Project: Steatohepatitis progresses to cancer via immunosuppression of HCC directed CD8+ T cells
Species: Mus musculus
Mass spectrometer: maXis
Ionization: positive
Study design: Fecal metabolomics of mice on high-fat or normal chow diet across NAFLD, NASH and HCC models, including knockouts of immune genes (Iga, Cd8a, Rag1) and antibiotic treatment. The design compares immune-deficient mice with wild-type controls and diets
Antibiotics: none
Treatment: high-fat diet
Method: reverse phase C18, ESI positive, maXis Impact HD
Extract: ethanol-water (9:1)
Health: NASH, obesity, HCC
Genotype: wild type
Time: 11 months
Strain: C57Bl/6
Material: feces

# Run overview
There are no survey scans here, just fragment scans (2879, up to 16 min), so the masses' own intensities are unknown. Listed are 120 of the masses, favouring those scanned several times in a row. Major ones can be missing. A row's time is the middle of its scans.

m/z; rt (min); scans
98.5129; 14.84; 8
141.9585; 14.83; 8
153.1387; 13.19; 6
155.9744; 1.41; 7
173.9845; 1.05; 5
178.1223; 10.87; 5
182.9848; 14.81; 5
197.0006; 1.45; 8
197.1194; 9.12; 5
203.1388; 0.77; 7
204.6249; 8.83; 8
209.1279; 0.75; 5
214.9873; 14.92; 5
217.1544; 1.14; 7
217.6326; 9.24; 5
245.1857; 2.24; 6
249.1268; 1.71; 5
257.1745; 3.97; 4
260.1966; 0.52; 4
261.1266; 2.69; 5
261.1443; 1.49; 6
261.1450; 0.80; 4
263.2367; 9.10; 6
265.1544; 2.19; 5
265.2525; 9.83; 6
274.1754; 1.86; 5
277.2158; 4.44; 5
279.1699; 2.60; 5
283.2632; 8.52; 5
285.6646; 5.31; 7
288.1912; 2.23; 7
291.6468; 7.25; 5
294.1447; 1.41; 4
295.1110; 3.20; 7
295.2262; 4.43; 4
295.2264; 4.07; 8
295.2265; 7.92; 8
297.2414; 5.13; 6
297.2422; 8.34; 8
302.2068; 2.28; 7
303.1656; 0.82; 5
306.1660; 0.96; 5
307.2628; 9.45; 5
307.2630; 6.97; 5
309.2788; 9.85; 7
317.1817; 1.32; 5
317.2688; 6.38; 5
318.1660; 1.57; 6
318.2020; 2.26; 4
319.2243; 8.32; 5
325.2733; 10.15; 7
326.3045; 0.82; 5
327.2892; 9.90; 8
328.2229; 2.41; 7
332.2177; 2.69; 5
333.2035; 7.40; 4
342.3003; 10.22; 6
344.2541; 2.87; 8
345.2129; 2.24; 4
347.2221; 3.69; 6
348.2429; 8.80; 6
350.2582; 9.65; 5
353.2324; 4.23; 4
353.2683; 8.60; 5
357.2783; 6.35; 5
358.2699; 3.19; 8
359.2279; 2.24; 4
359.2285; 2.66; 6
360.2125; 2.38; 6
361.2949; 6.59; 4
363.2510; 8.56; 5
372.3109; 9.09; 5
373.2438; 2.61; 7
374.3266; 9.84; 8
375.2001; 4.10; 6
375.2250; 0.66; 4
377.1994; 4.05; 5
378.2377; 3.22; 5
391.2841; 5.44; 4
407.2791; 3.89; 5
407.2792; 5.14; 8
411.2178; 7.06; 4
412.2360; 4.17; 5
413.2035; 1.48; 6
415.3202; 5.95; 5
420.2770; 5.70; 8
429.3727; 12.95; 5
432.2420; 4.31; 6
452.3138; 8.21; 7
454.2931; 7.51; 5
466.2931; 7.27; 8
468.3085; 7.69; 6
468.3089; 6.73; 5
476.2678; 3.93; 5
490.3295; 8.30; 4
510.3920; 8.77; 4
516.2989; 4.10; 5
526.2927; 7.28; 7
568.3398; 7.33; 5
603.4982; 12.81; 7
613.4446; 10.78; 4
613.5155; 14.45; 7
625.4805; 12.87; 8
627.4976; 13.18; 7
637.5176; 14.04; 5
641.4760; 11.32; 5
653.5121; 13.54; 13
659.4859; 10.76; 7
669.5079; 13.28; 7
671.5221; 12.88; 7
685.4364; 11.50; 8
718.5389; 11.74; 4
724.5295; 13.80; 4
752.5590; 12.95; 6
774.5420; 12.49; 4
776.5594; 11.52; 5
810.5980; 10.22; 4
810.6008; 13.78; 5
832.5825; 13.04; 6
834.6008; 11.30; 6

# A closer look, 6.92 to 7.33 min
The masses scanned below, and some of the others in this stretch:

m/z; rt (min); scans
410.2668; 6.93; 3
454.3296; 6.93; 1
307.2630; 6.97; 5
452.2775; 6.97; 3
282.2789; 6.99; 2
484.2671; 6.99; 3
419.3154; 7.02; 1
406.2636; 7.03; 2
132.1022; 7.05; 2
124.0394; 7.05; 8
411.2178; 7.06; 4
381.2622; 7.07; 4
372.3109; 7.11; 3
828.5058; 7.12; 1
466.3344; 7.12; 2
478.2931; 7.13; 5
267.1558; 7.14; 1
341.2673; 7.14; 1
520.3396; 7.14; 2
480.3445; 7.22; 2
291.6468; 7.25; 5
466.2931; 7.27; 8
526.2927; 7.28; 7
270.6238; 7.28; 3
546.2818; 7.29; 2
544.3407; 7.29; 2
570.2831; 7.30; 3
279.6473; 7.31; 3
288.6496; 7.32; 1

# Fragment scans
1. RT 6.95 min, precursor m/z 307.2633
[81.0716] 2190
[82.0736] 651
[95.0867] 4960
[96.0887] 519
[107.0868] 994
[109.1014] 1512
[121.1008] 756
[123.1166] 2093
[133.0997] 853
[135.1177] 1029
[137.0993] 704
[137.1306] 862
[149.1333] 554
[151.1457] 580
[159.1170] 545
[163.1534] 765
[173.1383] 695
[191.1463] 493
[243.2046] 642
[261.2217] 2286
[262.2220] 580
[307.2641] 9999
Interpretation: The ion is C20H35O2+. This scan alone may not settle the call.

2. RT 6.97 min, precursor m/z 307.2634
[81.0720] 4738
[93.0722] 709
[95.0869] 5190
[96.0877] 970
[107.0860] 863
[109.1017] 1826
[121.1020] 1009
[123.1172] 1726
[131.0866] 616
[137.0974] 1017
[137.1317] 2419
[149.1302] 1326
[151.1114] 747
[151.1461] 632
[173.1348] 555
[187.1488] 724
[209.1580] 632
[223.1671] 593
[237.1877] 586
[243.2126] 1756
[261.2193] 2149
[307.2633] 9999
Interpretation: The ion is C20H35O2+. This scan alone may not settle the call.

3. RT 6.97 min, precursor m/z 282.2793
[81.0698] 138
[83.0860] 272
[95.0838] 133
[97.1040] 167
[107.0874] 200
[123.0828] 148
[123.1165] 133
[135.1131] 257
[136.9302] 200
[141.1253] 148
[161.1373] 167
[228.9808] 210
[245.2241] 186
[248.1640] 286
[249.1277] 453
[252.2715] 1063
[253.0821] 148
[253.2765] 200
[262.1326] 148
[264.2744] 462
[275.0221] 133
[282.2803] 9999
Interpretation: The ion is C18H36NO+.

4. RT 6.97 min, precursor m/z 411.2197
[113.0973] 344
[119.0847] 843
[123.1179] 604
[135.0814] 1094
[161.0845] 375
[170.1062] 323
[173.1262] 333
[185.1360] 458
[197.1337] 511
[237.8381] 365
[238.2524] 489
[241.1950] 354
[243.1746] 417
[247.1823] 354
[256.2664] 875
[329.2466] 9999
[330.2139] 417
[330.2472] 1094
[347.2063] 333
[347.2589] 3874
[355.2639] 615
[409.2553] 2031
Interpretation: Best ion formula, uncertain: C22H35O5S+.
Fragment ions: 119.0847 C9H11+; 123.1179 C9H15+; 135.0814 C9H11O+; 185.1360 C11H21S+; 197.1337 C15H17+; 243.1746 C17H23O+; 329.2466 C22H33O2+; 347.2589 C22H35O3+

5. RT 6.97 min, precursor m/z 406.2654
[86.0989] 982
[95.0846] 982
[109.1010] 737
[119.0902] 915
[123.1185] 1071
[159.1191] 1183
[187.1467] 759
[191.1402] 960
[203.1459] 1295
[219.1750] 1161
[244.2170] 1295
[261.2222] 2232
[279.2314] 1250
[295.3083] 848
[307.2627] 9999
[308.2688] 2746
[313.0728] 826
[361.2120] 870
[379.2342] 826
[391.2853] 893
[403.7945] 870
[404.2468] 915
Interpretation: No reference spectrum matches. No confident formula. Low-mass fragments fit 109.1010 C8H13+.

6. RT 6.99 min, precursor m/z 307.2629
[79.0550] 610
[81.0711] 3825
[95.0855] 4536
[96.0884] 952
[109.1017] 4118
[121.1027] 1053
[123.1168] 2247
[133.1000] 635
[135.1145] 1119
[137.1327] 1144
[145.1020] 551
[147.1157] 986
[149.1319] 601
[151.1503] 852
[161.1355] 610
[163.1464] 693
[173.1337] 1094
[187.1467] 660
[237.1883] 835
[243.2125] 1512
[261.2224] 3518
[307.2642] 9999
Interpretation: The ion is C20H35O2+. This scan alone may not settle the call.

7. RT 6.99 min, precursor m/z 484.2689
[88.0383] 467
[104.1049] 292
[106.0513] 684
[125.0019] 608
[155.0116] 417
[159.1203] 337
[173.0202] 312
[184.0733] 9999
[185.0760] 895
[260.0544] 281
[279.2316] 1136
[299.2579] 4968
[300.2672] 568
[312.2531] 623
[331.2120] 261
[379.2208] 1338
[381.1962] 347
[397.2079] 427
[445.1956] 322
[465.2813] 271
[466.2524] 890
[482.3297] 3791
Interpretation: Tentatively the lipid LPS 15:0 (C21H42NO9P, [M+H]+).
Fragment ions: 184.0733 C5H15NO4P+; 279.2316 C18H31O2+; 299.2579 C18H35O3+; 312.2531 C18H34NO3+

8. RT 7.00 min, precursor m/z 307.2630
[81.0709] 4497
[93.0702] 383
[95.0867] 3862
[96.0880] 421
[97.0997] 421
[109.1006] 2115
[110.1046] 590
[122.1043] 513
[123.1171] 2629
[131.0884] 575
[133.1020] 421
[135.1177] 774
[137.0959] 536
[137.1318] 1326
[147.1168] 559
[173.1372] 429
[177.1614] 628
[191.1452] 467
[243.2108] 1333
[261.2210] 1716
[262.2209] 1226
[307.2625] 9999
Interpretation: Tentatively the lipid FA 18:3 ethyl ester (C20H34O2, [M+H]+). This scan alone may not settle the call.
Fragment ions: 81.0709 C6H9+; 93.0702 C7H9+; 109.1006 C8H13+; 123.1171 C9H15+; 133.1020 C10H13+; 135.1177 C10H15+; 137.0959 C9H13O+; 137.1318 C10H17+; 147.1168 C11H15+; 243.2108 C18H27+; 261.2210 C18H29O+; 307.2625 C20H35O2+ precursor

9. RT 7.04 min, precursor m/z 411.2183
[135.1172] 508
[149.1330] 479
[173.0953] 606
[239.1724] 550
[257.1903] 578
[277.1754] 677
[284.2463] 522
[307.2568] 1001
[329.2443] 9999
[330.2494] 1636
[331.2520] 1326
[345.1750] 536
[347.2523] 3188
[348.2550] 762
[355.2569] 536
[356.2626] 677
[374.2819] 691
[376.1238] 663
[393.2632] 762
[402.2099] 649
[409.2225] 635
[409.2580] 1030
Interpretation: C20H36NaO5S+; most likely C20H36O5S as [M+Na]+. No structure assigned. Likely class: Fatty Acyls. This scan alone may not settle the call.
Fragment ions: 135.1172 C10H15+; 149.1330 C11H17+; 173.0953 C12H13O+; 257.1903 C18H25O+; 329.2443 C20H34NaO2+; 345.1750 C17H29O5S+

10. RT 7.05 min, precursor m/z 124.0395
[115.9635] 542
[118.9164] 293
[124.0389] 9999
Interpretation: The ion is C6H6NO2+. This scan alone may not settle the call.

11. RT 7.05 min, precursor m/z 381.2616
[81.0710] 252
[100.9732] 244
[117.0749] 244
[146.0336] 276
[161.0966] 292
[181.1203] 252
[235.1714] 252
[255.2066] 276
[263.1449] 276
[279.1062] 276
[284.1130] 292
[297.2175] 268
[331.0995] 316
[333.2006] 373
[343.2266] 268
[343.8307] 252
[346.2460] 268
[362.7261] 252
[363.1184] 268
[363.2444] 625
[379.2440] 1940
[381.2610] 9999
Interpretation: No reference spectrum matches. No confident formula.

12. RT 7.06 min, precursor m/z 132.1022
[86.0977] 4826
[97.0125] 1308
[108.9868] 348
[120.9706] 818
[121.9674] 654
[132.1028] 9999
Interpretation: The ion is C6H14NO2+.

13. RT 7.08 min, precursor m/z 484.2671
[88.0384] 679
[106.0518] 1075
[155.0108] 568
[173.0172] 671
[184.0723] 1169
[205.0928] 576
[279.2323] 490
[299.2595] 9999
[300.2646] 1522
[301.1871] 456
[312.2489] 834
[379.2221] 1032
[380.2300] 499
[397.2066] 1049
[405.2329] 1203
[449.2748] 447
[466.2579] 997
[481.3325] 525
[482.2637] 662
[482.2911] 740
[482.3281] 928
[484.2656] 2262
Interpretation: Best ion formula, uncertain: C21H43NO9P+. Likely class: Glycerophospholipids.
Fragment ions: 155.0108 C3H8O5P+; 279.2323 C18H31O2+; 299.2595 C18H35O3+; 466.2579 C21H41NO8P+; 484.2656 C21H43NO9P+ precursor

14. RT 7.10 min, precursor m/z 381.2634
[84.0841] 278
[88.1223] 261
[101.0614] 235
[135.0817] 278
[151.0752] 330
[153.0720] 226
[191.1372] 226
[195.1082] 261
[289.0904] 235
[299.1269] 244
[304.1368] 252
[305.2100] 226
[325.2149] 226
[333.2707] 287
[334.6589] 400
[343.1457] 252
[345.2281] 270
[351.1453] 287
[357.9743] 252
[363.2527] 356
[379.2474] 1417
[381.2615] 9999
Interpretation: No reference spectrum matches. Formula candidates: C22H37O5+ 0.26. Mass differences fit H2O to 363.2527.

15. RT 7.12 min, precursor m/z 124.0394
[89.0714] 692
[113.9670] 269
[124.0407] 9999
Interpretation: Best ion formula, uncertain: C6H6NO2+. This scan alone may not settle the call.

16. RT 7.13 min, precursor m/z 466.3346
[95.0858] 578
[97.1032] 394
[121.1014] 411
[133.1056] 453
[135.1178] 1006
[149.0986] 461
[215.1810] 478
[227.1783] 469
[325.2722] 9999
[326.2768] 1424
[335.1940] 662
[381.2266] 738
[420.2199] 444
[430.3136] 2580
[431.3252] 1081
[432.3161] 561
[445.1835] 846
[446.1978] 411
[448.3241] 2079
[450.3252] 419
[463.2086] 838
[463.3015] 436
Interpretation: The ion is C27H48NO3S+. This scan alone may not settle the call.

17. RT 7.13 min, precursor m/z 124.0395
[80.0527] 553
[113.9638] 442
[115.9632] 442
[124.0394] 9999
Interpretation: Best ion formula, uncertain: C6H6NO2+.

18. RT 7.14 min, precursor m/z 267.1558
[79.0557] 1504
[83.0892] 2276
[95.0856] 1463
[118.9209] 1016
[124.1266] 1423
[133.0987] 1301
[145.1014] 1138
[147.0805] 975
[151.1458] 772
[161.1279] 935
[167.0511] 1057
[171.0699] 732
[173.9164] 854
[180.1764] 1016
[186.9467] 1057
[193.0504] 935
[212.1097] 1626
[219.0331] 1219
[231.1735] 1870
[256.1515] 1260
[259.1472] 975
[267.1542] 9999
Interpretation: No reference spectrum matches. No confident formula. Low-mass fragments fit 95.0856 C7H11+.

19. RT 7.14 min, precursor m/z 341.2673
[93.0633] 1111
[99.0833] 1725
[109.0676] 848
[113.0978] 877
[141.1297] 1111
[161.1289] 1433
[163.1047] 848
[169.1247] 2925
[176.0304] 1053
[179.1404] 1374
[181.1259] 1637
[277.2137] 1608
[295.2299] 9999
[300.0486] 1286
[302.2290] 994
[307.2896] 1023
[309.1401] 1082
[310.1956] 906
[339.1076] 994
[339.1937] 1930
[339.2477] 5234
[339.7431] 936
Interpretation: Best ion formula, uncertain: C20H37O4+. This scan alone may not settle the call. Much of the strong signal is not assigned to this ion.

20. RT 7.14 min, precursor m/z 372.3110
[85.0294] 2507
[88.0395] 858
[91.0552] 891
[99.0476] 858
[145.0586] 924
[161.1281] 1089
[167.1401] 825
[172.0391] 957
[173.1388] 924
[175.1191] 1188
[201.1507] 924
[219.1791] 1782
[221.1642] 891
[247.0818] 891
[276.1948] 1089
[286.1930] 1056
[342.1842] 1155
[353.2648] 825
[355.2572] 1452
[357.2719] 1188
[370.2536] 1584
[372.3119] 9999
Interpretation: Best ion formula, uncertain: C21H42NO4+.

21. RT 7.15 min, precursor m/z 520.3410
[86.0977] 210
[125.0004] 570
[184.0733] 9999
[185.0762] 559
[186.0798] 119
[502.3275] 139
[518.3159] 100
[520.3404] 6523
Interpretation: Probably LPC 18:2, C26H50NO7P, as [M+H]+.
Fragment ions: 125.0004 C2H6O4P+; 184.0733 C5H15NO4P+; 520.3404 C26H51NO7P+ precursor

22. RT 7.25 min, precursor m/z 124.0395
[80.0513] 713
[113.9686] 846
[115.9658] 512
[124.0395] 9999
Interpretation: Best ion formula, uncertain: C6H6NO2+.

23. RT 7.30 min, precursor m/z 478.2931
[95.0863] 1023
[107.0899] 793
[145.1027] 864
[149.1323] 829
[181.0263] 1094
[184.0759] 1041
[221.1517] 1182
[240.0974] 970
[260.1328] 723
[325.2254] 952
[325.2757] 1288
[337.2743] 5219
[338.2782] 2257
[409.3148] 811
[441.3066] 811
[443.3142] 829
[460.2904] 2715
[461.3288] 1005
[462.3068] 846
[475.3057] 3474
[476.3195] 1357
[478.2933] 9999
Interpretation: Best ion formula, uncertain: C23H45NO7P+.

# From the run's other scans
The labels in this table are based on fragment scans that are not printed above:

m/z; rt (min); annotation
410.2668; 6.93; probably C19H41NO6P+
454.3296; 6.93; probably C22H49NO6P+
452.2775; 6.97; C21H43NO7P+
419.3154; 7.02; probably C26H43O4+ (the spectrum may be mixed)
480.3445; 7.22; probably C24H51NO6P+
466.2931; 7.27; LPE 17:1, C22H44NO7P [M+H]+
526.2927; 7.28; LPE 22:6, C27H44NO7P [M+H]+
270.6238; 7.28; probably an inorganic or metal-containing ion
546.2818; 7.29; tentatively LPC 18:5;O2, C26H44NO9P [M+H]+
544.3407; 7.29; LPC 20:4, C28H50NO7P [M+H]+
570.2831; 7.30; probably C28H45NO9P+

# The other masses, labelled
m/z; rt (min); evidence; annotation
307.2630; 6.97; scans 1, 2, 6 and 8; tentatively FA 18:3 ethyl ester, C20H34O2 [M+H]+
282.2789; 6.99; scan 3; probably C18H36NO+
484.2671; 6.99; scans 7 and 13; tentatively LPS 15:0, C21H42NO9P [M+H]+
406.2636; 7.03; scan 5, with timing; probably [M+NH4]+ of the molecule that gives 411.2178 (C20H36O5S)
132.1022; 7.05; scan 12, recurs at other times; probably C6H14NO2+ (perhaps background, or a peak's tail)
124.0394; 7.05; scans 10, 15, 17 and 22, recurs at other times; probably C6H6NO2+ (perhaps background, or a peak's tail)
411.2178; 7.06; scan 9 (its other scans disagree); probably C20H36O5S [M+Na]+
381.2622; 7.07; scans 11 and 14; unlabelled
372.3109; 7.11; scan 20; tentatively C21H42NO4+
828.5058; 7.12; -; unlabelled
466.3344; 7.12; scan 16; probably C27H48NO3S+
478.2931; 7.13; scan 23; tentatively C23H45NO7P+
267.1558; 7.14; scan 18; unlabelled
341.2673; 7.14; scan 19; tentatively C20H37O4+ (the spectrum may be mixed)
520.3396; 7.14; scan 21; likely LPC 18:2, C26H50NO7P [M+H]+
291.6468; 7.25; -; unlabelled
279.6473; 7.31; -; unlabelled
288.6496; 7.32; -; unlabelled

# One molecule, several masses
- At 7.06 min, 2 masses probably come from one molecule, C20H36O5S: 411.2178 [M+Na]+ and 406.2636 [M+NH4]+.